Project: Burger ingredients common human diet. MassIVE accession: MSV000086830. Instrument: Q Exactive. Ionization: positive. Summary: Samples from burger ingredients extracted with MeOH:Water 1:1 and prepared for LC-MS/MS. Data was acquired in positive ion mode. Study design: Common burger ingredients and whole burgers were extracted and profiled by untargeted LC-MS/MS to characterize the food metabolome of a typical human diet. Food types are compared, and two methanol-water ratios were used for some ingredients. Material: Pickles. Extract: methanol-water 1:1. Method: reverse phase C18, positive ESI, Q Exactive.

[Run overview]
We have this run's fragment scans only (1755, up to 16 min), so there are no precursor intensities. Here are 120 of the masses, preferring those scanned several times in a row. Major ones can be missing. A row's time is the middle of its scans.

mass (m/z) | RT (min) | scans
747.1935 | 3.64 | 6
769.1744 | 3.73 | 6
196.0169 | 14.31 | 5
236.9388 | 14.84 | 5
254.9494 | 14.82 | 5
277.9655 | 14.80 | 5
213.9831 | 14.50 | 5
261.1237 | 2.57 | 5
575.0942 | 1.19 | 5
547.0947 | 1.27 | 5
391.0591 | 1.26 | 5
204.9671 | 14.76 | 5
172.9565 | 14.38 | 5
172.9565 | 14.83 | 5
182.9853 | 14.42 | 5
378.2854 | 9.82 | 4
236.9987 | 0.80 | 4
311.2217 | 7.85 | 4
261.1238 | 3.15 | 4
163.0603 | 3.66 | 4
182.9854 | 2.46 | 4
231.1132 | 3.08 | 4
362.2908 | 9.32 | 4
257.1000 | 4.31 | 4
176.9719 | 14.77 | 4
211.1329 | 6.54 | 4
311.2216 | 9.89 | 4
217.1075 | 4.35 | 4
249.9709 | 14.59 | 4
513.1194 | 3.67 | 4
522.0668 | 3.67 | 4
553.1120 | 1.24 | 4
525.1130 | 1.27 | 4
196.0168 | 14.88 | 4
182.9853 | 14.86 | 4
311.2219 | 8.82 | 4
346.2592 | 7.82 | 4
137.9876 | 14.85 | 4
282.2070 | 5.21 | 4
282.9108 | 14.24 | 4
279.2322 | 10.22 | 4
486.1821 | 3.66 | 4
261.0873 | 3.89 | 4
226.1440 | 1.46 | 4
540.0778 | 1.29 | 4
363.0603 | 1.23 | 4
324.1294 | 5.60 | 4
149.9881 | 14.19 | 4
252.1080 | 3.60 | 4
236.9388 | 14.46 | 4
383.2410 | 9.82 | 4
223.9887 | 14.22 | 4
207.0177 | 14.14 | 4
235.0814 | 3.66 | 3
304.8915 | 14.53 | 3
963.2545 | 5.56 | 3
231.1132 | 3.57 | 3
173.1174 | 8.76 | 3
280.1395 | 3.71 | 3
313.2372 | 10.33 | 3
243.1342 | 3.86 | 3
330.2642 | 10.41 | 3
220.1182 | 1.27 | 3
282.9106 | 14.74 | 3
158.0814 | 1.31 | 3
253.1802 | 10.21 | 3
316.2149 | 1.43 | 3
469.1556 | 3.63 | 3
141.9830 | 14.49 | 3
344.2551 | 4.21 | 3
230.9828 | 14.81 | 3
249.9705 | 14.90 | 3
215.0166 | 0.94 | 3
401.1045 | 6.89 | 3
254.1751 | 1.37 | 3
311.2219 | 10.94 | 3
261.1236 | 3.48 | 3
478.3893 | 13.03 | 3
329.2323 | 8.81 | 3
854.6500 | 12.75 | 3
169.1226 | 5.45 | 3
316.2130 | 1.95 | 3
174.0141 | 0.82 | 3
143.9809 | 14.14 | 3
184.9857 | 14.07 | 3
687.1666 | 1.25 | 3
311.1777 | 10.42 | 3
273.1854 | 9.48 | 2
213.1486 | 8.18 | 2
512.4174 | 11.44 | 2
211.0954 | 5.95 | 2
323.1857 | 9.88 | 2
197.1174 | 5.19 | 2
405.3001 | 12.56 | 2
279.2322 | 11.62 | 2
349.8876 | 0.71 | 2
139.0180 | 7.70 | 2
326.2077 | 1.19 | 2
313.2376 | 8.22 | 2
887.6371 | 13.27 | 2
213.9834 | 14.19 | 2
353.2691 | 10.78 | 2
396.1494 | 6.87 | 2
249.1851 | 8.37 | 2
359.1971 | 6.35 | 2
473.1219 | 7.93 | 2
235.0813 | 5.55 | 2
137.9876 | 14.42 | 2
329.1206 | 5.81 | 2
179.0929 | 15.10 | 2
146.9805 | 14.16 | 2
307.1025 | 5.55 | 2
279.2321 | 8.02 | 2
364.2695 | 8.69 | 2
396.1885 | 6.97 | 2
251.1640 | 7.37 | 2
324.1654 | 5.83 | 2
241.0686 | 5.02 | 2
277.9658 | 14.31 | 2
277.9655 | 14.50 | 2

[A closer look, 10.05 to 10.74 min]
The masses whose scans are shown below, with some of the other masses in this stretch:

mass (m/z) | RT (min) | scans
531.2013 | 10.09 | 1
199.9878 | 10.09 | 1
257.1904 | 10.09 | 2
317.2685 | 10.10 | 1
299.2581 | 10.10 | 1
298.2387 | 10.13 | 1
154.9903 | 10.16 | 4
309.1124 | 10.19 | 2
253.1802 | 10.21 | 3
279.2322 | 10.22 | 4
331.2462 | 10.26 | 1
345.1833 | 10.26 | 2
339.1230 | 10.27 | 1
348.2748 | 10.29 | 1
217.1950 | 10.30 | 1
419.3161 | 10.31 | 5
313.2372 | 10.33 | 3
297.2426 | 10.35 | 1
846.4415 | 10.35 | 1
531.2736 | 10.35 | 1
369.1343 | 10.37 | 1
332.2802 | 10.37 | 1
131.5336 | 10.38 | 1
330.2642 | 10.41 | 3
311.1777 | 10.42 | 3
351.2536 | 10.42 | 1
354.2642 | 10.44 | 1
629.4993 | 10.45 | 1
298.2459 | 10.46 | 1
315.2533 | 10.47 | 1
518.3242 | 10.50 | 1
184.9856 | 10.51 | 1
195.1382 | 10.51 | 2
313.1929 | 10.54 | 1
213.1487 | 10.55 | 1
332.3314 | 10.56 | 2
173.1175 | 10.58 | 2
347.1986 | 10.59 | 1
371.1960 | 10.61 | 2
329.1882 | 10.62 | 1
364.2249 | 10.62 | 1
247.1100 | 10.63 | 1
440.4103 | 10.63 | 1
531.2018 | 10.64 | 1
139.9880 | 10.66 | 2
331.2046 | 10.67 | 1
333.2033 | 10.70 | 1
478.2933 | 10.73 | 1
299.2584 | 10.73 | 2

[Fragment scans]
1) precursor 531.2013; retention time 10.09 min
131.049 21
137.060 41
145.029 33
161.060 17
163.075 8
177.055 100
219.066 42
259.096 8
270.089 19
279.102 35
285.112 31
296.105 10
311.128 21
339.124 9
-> Ranked ion formulas (unconfirmed): C31H31O8+, score 0.77. Under C31H31O8+: peaks explained: 339.124 C20H19O5+, 311.128 C19H19O4+, 285.112 C17H17O4+, 279.102 C18H15O3+, 259.096 C15H15O4+, 219.066 C12H11O4+, 177.055 C10H9O3+, 163.075 C10H11O2+, 161.060 C10H9O2+, 145.029 C9H5O2+, 137.060 C8H9O2+, 131.049 C9H7O+.

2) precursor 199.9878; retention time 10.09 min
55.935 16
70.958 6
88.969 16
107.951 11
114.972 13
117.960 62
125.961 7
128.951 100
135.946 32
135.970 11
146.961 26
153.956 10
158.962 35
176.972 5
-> Reads as inorganic or metal-containing ion. Confidence 0.80.

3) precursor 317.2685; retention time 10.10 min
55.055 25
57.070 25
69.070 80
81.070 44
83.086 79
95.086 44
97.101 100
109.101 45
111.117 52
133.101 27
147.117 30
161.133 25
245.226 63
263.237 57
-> C18H37O4+; most likely C18H36O4 as [M+H]+. No structure assigned. Confidence 0.98. Likely class: Fatty Acyls.
Assigned peaks: 55.055 = C4H7+; 57.070 = C4H9+; 69.070 = C5H9+; 81.070 = C6H9+; 83.086 = C6H11+; 95.086 = C7H11+; 97.101 = C7H13+; 109.101 = C8H13+; 111.117 = C8H15+; 133.101 = C10H13+; 147.117 = C11H15+; 161.133 = C12H17+; 245.226 = C18H29+; 263.237 = C18H31O+ loss of 3 H2O

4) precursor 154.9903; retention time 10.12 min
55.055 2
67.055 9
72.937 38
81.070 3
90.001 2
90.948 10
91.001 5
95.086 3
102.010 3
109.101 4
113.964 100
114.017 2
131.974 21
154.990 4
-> Reads as inorganic or metal-containing ion. Confidence 0.80.

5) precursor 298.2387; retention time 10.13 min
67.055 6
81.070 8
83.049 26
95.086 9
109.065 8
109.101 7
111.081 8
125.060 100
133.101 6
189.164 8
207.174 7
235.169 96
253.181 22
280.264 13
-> Ion formula probably C17H32NO3+. Confidence 0.69.
Assigned peaks: 67.055 = C5H7+; 81.070 = C6H9+; 83.049 = C5H7O+; 95.086 = C7H11+; 109.065 = C7H9O+; 109.101 = C8H13+; 111.081 = C7H11O+; 125.060 = C7H9O2+; 133.101 = C10H13+; 189.164 = C14H21+; 207.174 = C14H23O+ loss of C3H9NO2; 235.169 = C15H23O2+; 253.181 = C15H25O3+ loss of C2H7N

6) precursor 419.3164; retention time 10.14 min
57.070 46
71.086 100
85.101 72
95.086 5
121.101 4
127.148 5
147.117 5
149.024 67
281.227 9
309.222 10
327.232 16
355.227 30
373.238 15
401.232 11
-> C26H43O4+; most likely C26H42O4 as [M+H]+. No structure assigned. Confidence 0.95. Likely class: Benzene and substituted derivatives.
Assigned peaks: 57.070 = C4H9+; 71.086 = C5H11+; 85.101 = C6H13+; 95.086 = C7H11+; 127.148 = C9H19+; 147.117 = C11H15+; 149.024 = C8H5O3+

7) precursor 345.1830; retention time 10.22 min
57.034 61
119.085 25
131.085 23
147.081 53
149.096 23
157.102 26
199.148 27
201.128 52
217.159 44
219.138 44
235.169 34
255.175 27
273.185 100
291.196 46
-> Ion formula probably C18H30ClO4+. Another ion of the same compound would help confirm this. Confidence 0.58.
Assigned peaks: 57.034 = C3H5O+; 119.085 = C9H11+; 131.085 = C10H11+; 147.081 = C10H11O+; 149.096 = C10H13O+; 157.102 = C12H13+; 199.148 = C15H19+; 217.159 = C15H21O+; 235.169 = C15H23O2+; 255.175 = C18H23O+; 273.185 = C18H25O2+; 291.196 = C18H27O3+

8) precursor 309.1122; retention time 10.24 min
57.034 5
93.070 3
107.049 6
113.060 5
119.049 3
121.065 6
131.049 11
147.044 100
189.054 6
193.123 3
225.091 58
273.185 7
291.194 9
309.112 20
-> Tentative: Bisdemethoxycurcumin (C19H16O4, [M+H]+), O=C(C=Cc1ccc(O)cc1)CC(=O)C=Cc1ccc(O)cc1, or a close isomer. Ambiguous: 5-hydroxy-1,7-bis(4-hydroxyphenyl)hepta-1,4,6-trien-3-one (O=C(C=Cc1ccc(O)cc1)C=C(O)C=Cc1ccc(O)cc1) fits too. Compound class: Phenylpropanoids and polyketides / Diarylheptanoids.
Assigned peaks: 107.049 = C7H7O+; 119.049 = C8H7O+; 121.065 = C8H9O+; 131.049 = C9H7O+; 147.044 = C9H7O2+; 225.091 = C15H13O2+ loss of C4H4O2; 309.112 = C19H17O4+ precursor

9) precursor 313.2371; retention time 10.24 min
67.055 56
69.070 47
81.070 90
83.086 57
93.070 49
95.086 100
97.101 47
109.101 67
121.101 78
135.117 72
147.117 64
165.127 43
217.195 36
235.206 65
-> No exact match. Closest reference: FA 18:2;O ([M+H-H2O]+ 279.2319), shifted by +34.0055 (+H2O2). 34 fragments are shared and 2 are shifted. Ion formula C18H33O4+. Most simply two hydroxyls across a double bond, position undetermined. The formula is firmer than the structure.
Assigned peaks: 67.055 = C5H7+; 69.070 = C5H9+; 81.070 = C6H9+; 83.086 = C6H11+; 93.070 = C7H9+; 95.086 = C7H11+; 97.101 = C7H13+; 109.101 = C8H13+; 121.101 = C9H13+; 135.117 = C10H15+; 147.117 = C11H15+; 165.127 = C11H17O+

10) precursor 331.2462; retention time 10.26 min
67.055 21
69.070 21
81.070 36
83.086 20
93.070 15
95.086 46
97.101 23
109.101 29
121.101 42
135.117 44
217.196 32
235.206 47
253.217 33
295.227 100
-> Fragments with one fitting formula: 135.117 C10H15+, 121.101 C9H13+, 109.101 C8H13+, 97.101 C7H13+, 95.086 C7H11+, 93.070 C7H9+, 83.086 C6H11+, 81.070 C6H9+, 69.070 C5H9+, 67.055 C5H7+.

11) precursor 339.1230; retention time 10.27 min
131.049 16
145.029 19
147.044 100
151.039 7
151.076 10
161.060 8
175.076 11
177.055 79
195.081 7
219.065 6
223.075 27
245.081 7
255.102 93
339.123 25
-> [M+H]+, C20H18O5, COc1cc(C=CC(=O)CC(=O)C=Cc2ccc(O)cc2)ccc1O, Demethoxycurcumin [level 2]. (Phenylpropanoids and polyketides / Diarylheptanoids).
Assigned peaks: 131.049 = C9H7O+; 145.029 = C9H5O2+; 147.044 = C9H7O2+ coumaroyl acylium; 151.039 = C8H7O3+; 151.076 = C9H11O2+; 161.060 = C10H9O2+ (piece *CC(=O)C=Cc1ccc(O)cc1); 175.076 = C11H11O2+; 177.055 = C10H9O3+ feruloyl acylium; 195.081 = C14H11O+; 219.065 = C12H11O4+ (piece *C(=O)CC(=O)C=Cc1ccc(O)c(OC)c1); 223.075 = C15H11O2+; 255.102 = C16H15O3+ loss of C4H4O2; 339.123 = C20H19O5+ precursor

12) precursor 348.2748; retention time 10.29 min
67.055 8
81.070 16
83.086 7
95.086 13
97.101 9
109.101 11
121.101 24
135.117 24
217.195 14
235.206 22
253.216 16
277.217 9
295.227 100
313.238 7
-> C18H38NO5+; most likely C18H34O5 as [M+NH4]+. No structure assigned. Confidence 0.99.
Assigned peaks: 67.055 = C5H7+; 81.070 = C6H9+; 83.086 = C6H11+; 95.086 = C7H11+; 97.101 = C7H13+; 109.101 = C8H13+; 121.101 = C9H13+; 135.117 = C10H15+; 217.195 = C16H25+; 235.206 = C16H27O+; 253.216 = C16H29O2+; 277.217 = C18H29O2+; 295.227 = C18H31O3+ loss of 2 H2O + NH3; 313.238 = C18H33O4+ loss of H2O + NH3

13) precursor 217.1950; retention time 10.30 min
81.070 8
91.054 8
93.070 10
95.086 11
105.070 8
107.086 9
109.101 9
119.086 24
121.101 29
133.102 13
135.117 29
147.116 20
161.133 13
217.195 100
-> Composition C16H25+; not identified further. Confidence 1.00.
Assigned peaks: 81.070 = C6H9+; 91.054 = C7H7+; 93.070 = C7H9+; 95.086 = C7H11+; 105.070 = C8H9+; 107.086 = C8H11+; 109.101 = C8H13+; 119.086 = C9H11+ loss of C7H14; 121.101 = C9H13+ loss of C7H12; 133.102 = C10H13+ loss of C6H12; 135.117 = C10H15+ loss of C6H10; 147.116 = C11H15+ loss of C5H10; 161.133 = C12H17+ loss of C4H8; 217.195 = C16H25+ precursor

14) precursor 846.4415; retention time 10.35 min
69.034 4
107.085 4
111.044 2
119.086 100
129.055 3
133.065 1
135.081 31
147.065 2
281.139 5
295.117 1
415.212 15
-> Fragments with one fitting formula: 135.081 C9H11O+, 119.086 C9H11+.

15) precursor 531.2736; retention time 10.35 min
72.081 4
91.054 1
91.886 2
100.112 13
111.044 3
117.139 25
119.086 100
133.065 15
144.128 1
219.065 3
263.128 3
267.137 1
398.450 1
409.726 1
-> Ranked ion formulas (unconfirmed): C25H43N2O8S+, score 0.63. Under C25H43N2O8S+: peaks explained: 133.065 C9H9O+, 119.086 C9H11+, 117.139 C6H17N2+, 100.112 C6H14N+.

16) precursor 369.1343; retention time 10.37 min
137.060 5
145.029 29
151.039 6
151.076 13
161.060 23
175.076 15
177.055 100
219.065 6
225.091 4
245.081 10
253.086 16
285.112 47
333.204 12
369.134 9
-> curcumin, C21H20O6, [M+H]+, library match (level 2). SMILES COc1cc(C=CC(=O)CC(=O)C=Cc2ccc(O)c(OC)c2)ccc1O The spectrum does not separate it from COc1ccc(C=CC(=O)CC(=O)C=Cc2cccc(O)c2OC)cc1O. Compound class: Phenylpropanoids and polyketides / Diarylheptanoids.
Assigned peaks: 137.060 = C8H9O2+; 145.029 = C9H5O2+; 151.039 = C8H7O3+; 151.076 = C9H11O2+; 161.060 = C10H9O2+; 175.076 = C11H11O2+; 177.055 = C10H9O3+; 219.065 = C12H11O4+; 225.091 = C15H13O2+; 245.081 = C14H13O4+; 253.086 = C16H13O3+; 285.112 = C17H17O4+ loss of C4H4O2; 369.134 = C21H21O6+ precursor

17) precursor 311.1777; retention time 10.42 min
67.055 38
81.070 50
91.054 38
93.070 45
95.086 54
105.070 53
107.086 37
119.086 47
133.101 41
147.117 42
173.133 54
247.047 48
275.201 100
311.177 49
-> Ranked ion formulas (unconfirmed): C18H28ClO2+, score 0.16. Precursor loses HCl to 275.201. Fragments with one fitting formula: 173.133 C13H17+, 147.117 C11H15+, 133.101 C10H13+, 119.086 C9H11+, 107.086 C8H11+, 105.070 C8H9+, 95.086 C7H11+, 93.070 C7H9+, 91.054 C7H7+, 81.070 C6H9+, 67.055 C5H7+. Commonly read as 91.054 (benzyl or tropylium), though other structures fit.

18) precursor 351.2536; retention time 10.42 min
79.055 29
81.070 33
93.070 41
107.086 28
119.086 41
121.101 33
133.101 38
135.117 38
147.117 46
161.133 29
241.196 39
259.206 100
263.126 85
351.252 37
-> C21H35O4+; most likely C21H34O4 as [M+H]+. No structure assigned. Confidence 0.92.
Assigned peaks: 79.055 = C6H7+; 81.070 = C6H9+; 93.070 = C7H9+; 107.086 = C8H11+; 119.086 = C9H11+; 121.101 = C9H13+; 133.101 = C10H13+; 135.117 = C10H15+; 147.117 = C11H15+; 161.133 = C12H17+; 241.196 = C18H25+; 259.206 = C18H27O+ loss of C3H8O3; 351.252 = C21H35O4+ precursor

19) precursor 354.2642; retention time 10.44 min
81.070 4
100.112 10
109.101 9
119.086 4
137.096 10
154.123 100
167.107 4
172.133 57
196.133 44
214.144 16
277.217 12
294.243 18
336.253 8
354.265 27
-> Composition C20H36NO4+; not identified further. Confidence 0.98.
Assigned peaks: 81.070 = C6H9+; 100.112 = C6H14N+; 109.101 = C8H13+; 119.086 = C9H11+; 137.096 = C9H13O+; 154.123 = C9H16NO+; 167.107 = C10H15O2+; 172.133 = C9H18NO2+; 196.133 = C11H18NO2+; 214.144 = C11H20NO3+; 277.217 = C18H29O2+ loss of C2H7NO2; 294.243 = C18H32NO2+ loss of C2H4O2; 336.253 = C20H34NO3+ loss of H2O; 354.265 = C20H36NO4+ precursor

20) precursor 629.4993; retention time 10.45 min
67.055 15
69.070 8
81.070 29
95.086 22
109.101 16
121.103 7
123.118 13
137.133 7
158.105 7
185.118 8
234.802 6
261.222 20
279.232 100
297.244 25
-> Composition C36H69O8+; not identified further. Confidence 0.99.
Assigned peaks: 67.055 = C5H7+; 69.070 = C5H9+; 81.070 = C6H9+; 95.086 = C7H11+; 109.101 = C8H13+; 123.118 = C9H15+; 137.133 = C10H17+; 185.118 = C10H17O3+; 261.222 = C18H29O+; 279.232 = C18H31O2+

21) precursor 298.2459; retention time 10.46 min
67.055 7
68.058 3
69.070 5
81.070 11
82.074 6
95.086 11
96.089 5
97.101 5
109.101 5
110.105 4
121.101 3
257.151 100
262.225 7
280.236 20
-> Composition C18H33O3+; not identified further. The selected precursor is its M+1 isotope peak.

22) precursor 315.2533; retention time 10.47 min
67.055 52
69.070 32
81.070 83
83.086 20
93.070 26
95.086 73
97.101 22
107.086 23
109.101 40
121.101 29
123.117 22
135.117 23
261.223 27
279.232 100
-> C18H35O4+; most likely C18H34O4 as [M+H]+. No structure assigned. Confidence 0.91. Likely class: Fatty Acyls.
Assigned peaks: 67.055 = C5H7+; 69.070 = C5H9+; 81.070 = C6H9+; 83.086 = C6H11+; 93.070 = C7H9+; 95.086 = C7H11+; 97.101 = C7H13+; 107.086 = C8H11+; 109.101 = C8H13+; 121.101 = C9H13+; 123.117 = C9H15+; 135.117 = C10H15+; 279.232 = C18H31O2+ loss of 2 H2O

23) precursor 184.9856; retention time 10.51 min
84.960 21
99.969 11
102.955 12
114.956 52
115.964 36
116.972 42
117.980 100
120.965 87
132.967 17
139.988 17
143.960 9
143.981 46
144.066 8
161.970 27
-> Reads as inorganic or metal-containing ion. Confidence 0.80.

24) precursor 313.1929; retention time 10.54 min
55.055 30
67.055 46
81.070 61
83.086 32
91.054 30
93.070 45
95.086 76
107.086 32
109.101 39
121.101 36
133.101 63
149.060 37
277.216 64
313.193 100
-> Precursor loses HCl to 277.216. Fragments with one fitting formula: 133.101 C10H13+, 121.101 C9H13+, 109.101 C8H13+, 107.086 C8H11+, 95.086 C7H11+, 93.070 C7H9+, 91.054 C7H7+, 83.086 C6H11+, 81.070 C6H9+, 67.055 C5H7+. Commonly read as 91.054 (benzyl or tropylium), though other structures fit.

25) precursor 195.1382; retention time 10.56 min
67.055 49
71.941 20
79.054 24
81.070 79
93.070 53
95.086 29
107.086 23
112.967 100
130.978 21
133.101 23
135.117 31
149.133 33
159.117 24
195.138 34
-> Composition C12H19O2+; not identified further. Confidence 1.00.
Assigned peaks: 67.055 = C5H7+; 79.054 = C6H7+; 81.070 = C6H9+; 93.070 = C7H9+; 95.086 = C7H11+; 107.086 = C8H11+ loss of C4H8O2; 133.101 = C10H13+ loss of C2H6O2; 135.117 = C10H15+ loss of C2H4O2; 149.133 = C11H17+ loss of CH2O2; 159.117 = C12H15+ loss of 2 H2O; 195.138 = C12H19O2+ precursor

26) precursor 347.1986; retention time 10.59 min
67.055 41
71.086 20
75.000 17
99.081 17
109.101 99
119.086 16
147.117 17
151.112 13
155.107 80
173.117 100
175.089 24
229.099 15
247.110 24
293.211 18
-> Ion formula probably C18H32ClO4+. Another ion of the same compound would help confirm this. Confidence 0.66.
Assigned peaks: 67.055 = C5H7+; 71.086 = C5H11+; 75.000 = C3H4Cl+; 99.081 = C6H11O+; 109.101 = C8H13+; 119.086 = C9H11+; 147.117 = C11H15+; 151.112 = C10H15O+; 155.107 = C9H15O2+; 173.117 = C9H17O3+; 175.089 = C9H16ClO+; 229.099 = C12H18ClO2+; 247.110 = C12H20ClO3+; 293.211 = C18H29O3+

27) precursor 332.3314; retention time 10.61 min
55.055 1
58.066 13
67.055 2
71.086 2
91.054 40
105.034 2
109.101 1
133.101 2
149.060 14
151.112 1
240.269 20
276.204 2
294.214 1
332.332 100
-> [M]+ of C23H42N: Benzyl-dimethyl-tetradecylammonium, CCCCCCCCCCCCCC[N+](C)(C)Cc1ccccc1, or an isomer much like it. Confidence 0.92. Likely class: Benzene and substituted derivatives.
Assigned peaks: 58.066 = C3H8N+; 71.086 = C5H11+; 91.054 = C7H7+; 240.269 = C16H34N+ loss of C7H8; 332.332 = C23H42N+ precursor

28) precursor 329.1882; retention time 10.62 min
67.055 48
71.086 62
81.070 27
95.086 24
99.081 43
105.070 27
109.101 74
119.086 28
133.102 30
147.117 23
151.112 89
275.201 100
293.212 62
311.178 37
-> Ion C18H30ClO3+; neutral C18H29ClO3, RDBE 4; structure open.
Assigned peaks: 67.055 = C5H7+; 71.086 = C5H11+; 81.070 = C6H9+; 95.086 = C7H11+; 99.081 = C6H11O+; 105.070 = C8H9+; 109.101 = C8H13+; 119.086 = C9H11+; 133.102 = C10H13+; 147.117 = C11H15+; 151.112 = C10H15O+; 275.201 = C18H27O2+; 293.212 = C18H29O3+ loss of HCl; 311.178 = C18H28ClO2+ loss of H2O

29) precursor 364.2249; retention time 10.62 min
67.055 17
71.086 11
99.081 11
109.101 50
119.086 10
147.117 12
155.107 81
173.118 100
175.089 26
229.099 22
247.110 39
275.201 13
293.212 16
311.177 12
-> C18H35ClNO4+; most likely C18H31ClO4 as [M+NH4]+. No structure assigned. Confidence 0.73.
Assigned peaks: 67.055 = C5H7+; 71.086 = C5H11+; 99.081 = C6H11O+; 109.101 = C8H13+; 119.086 = C9H11+; 147.117 = C11H15+; 155.107 = C9H15O2+; 173.118 = C9H17O3+; 175.089 = C9H16ClO+; 247.110 = C12H20ClO3+; 311.177 = C18H28ClO2+ loss of 2 H2O + NH3

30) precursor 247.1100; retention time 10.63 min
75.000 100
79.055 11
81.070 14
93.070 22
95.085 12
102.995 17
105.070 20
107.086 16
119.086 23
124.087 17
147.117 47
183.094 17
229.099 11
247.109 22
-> Ion formula probably C12H20ClO3+. Confidence 0.54.
Assigned peaks: 75.000 = C3H4Cl+; 79.055 = C6H7+; 81.070 = C6H9+; 93.070 = C7H9+; 95.085 = C7H11+; 102.995 = C4H4ClO+; 105.070 = C8H9+; 107.086 = C8H11+; 119.086 = C9H11+; 147.117 = C11H15+; 183.094 = C11H16Cl+ loss of CH2O2 + H2O; 229.099 = C12H18ClO2+ loss of H2O; 247.109 = C12H20ClO3+ precursor

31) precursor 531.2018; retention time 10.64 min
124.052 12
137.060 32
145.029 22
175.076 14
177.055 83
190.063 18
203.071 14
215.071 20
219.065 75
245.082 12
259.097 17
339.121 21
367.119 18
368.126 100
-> Ion formula probably C31H31O8+. Confidence 0.54.
Assigned peaks: 124.052 = C7H8O2+•; 137.060 = C8H9O2+; 145.029 = C9H5O2+; 175.076 = C11H11O2+; 177.055 = C10H9O3+; 190.063 = C11H10O3+•; 203.071 = C12H11O3+; 215.071 = C13H11O3+; 219.065 = C12H11O4+; 245.082 = C14H13O4+; 259.097 = C15H15O4+; 367.119 = C21H19O6+; 368.126 = C21H20O6+•

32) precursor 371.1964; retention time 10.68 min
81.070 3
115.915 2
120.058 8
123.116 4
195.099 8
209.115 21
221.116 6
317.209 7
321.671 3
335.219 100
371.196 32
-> C18H33ClNaO4+; most likely C18H33ClO4 as [M+Na]+. No structure assigned. Confidence 0.74.
Assigned peaks: 123.116 = C9H15+; 195.099 = C9H16NaO3+; 209.115 = C10H18NaO3+; 221.116 = C11H18NaO3+; 335.219 = C18H32NaO4+ loss of HCl; 371.196 = C18H33ClNaO4+ precursor

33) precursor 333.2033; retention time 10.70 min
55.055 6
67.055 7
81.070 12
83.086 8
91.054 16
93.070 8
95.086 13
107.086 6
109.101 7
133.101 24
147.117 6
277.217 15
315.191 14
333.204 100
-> Ion formula probably C18H30NaO4+. Another ion of the same compound would help confirm this. Confidence 0.84.
Assigned peaks: 55.055 = C4H7+; 67.055 = C5H7+; 81.070 = C6H9+; 83.086 = C6H11+; 91.054 = C7H7+; 93.070 = C7H9+; 95.086 = C7H11+; 107.086 = C8H11+; 109.101 = C8H13+; 133.101 = C10H13+; 147.117 = C11H15+; 333.204 = C18H30NaO4+ precursor

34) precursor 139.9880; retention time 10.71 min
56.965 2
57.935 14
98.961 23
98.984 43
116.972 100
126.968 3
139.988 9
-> Reads as inorganic or metal-containing ion. Confidence 0.80.

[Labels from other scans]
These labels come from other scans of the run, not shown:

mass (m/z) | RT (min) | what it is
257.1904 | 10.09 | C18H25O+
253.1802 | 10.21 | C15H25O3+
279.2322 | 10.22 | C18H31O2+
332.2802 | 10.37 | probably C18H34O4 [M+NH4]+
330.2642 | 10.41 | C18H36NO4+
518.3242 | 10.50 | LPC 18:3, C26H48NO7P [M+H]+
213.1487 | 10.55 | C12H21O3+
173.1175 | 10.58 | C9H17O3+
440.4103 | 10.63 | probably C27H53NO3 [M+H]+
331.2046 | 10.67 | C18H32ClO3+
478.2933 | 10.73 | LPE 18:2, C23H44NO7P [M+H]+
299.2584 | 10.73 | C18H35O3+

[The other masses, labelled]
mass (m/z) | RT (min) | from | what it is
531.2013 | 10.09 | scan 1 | unlabelled
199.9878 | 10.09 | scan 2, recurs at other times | probably an inorganic or metal-containing ion (perhaps background, or a peak's tail)
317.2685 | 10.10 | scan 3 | probably C18H36O4 [M+H]+
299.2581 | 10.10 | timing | probably [M+H-H2O]+ of the molecule that gives 317.2685 (C18H36O4)
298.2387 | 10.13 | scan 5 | tentatively C17H32NO3+
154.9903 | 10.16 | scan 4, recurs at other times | probably an inorganic or metal-containing ion (perhaps background, or a peak's tail)
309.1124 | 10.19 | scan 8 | tentatively Bisdemethoxycurcumin or an isomer, C19H16O4 [M+H]+
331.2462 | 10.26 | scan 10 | unlabelled
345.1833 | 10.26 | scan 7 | tentatively C18H30ClO4+
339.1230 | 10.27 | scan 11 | putatively Demethoxycurcumin, C20H18O5 [M+H]+
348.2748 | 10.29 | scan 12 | probably C18H34O5 [M+NH4]+
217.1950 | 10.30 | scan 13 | C16H25+
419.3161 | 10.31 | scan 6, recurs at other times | probably C26H42O4 [M+H]+ (perhaps background, or a peak's tail)
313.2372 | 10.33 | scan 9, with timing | probably [M+H-H2O]+ of the molecule that gives 348.2748 (C18H34O5)
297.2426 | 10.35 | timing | probably [M+H-H2O]+ of the molecule that gives 332.2802 (C18H34O4)
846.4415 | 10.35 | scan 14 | unlabelled
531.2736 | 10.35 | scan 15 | unlabelled
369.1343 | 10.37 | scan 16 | putatively curcumin or an isomer, C21H20O6 [M+H]+
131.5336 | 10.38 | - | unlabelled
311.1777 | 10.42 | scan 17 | unlabelled
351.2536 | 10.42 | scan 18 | probably C21H34O4 [M+H]+
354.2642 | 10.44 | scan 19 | C20H36NO4+
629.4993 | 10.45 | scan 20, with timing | probably [2M+H]+ of the molecule that gives 315.2533 (C18H34O4)
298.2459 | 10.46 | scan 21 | perhaps an isotope peak of C18H33O3+
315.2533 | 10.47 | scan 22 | probably C18H34O4 [M+H]+
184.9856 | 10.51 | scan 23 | probably an inorganic or metal-containing ion
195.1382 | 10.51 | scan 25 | C12H19O2+
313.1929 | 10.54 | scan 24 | unlabelled
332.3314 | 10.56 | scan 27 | Benzyl-dimethyl-tetradecylammonium or an isomer, C23H42N [M]+, usually a lab contaminant
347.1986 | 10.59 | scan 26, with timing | probably [M+H]+ of the molecule that gives 364.2249 (C18H31ClO4)
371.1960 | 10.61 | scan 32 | probably C18H33ClO4 [M+Na]+
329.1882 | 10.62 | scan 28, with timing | probably [M+H-H2O]+ of the molecule that gives 364.2249 (C18H31ClO4)
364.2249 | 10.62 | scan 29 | probably C18H31ClO4 [M+NH4]+
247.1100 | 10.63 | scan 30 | tentatively C12H20ClO3+
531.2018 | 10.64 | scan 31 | tentatively C31H31O8+
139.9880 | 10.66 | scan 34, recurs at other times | probably an inorganic or metal-containing ion (perhaps background, or a peak's tail)
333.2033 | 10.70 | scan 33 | tentatively C18H30NaO4+

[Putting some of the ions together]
- At 10.10 min, 2 masses probably come from one molecule, C18H36O4: 317.2685 [M+H]+ and 299.2581 [M+H-H2O]+.
- At 10.29 min, 2 masses probably come from one molecule, C18H34O5: 348.2748 [M+NH4]+ and 313.2372 [M+H-H2O]+.
- At 10.37 min, 2 masses probably come from one molecule, C18H34O4: 332.2802 [M+NH4]+ and 297.2426 [M+H-H2O]+.
- At 10.47 min, 2 masses probably come from one molecule, C18H34O4: 315.2533 [M+H]+ and 629.4993 [2M+H]+.
- At 10.62 min, 3 masses probably come from one molecule, C18H31ClO4: 364.2249 [M+NH4]+, 347.1986 [M+H]+ and 329.1882 [M+H-H2O]+.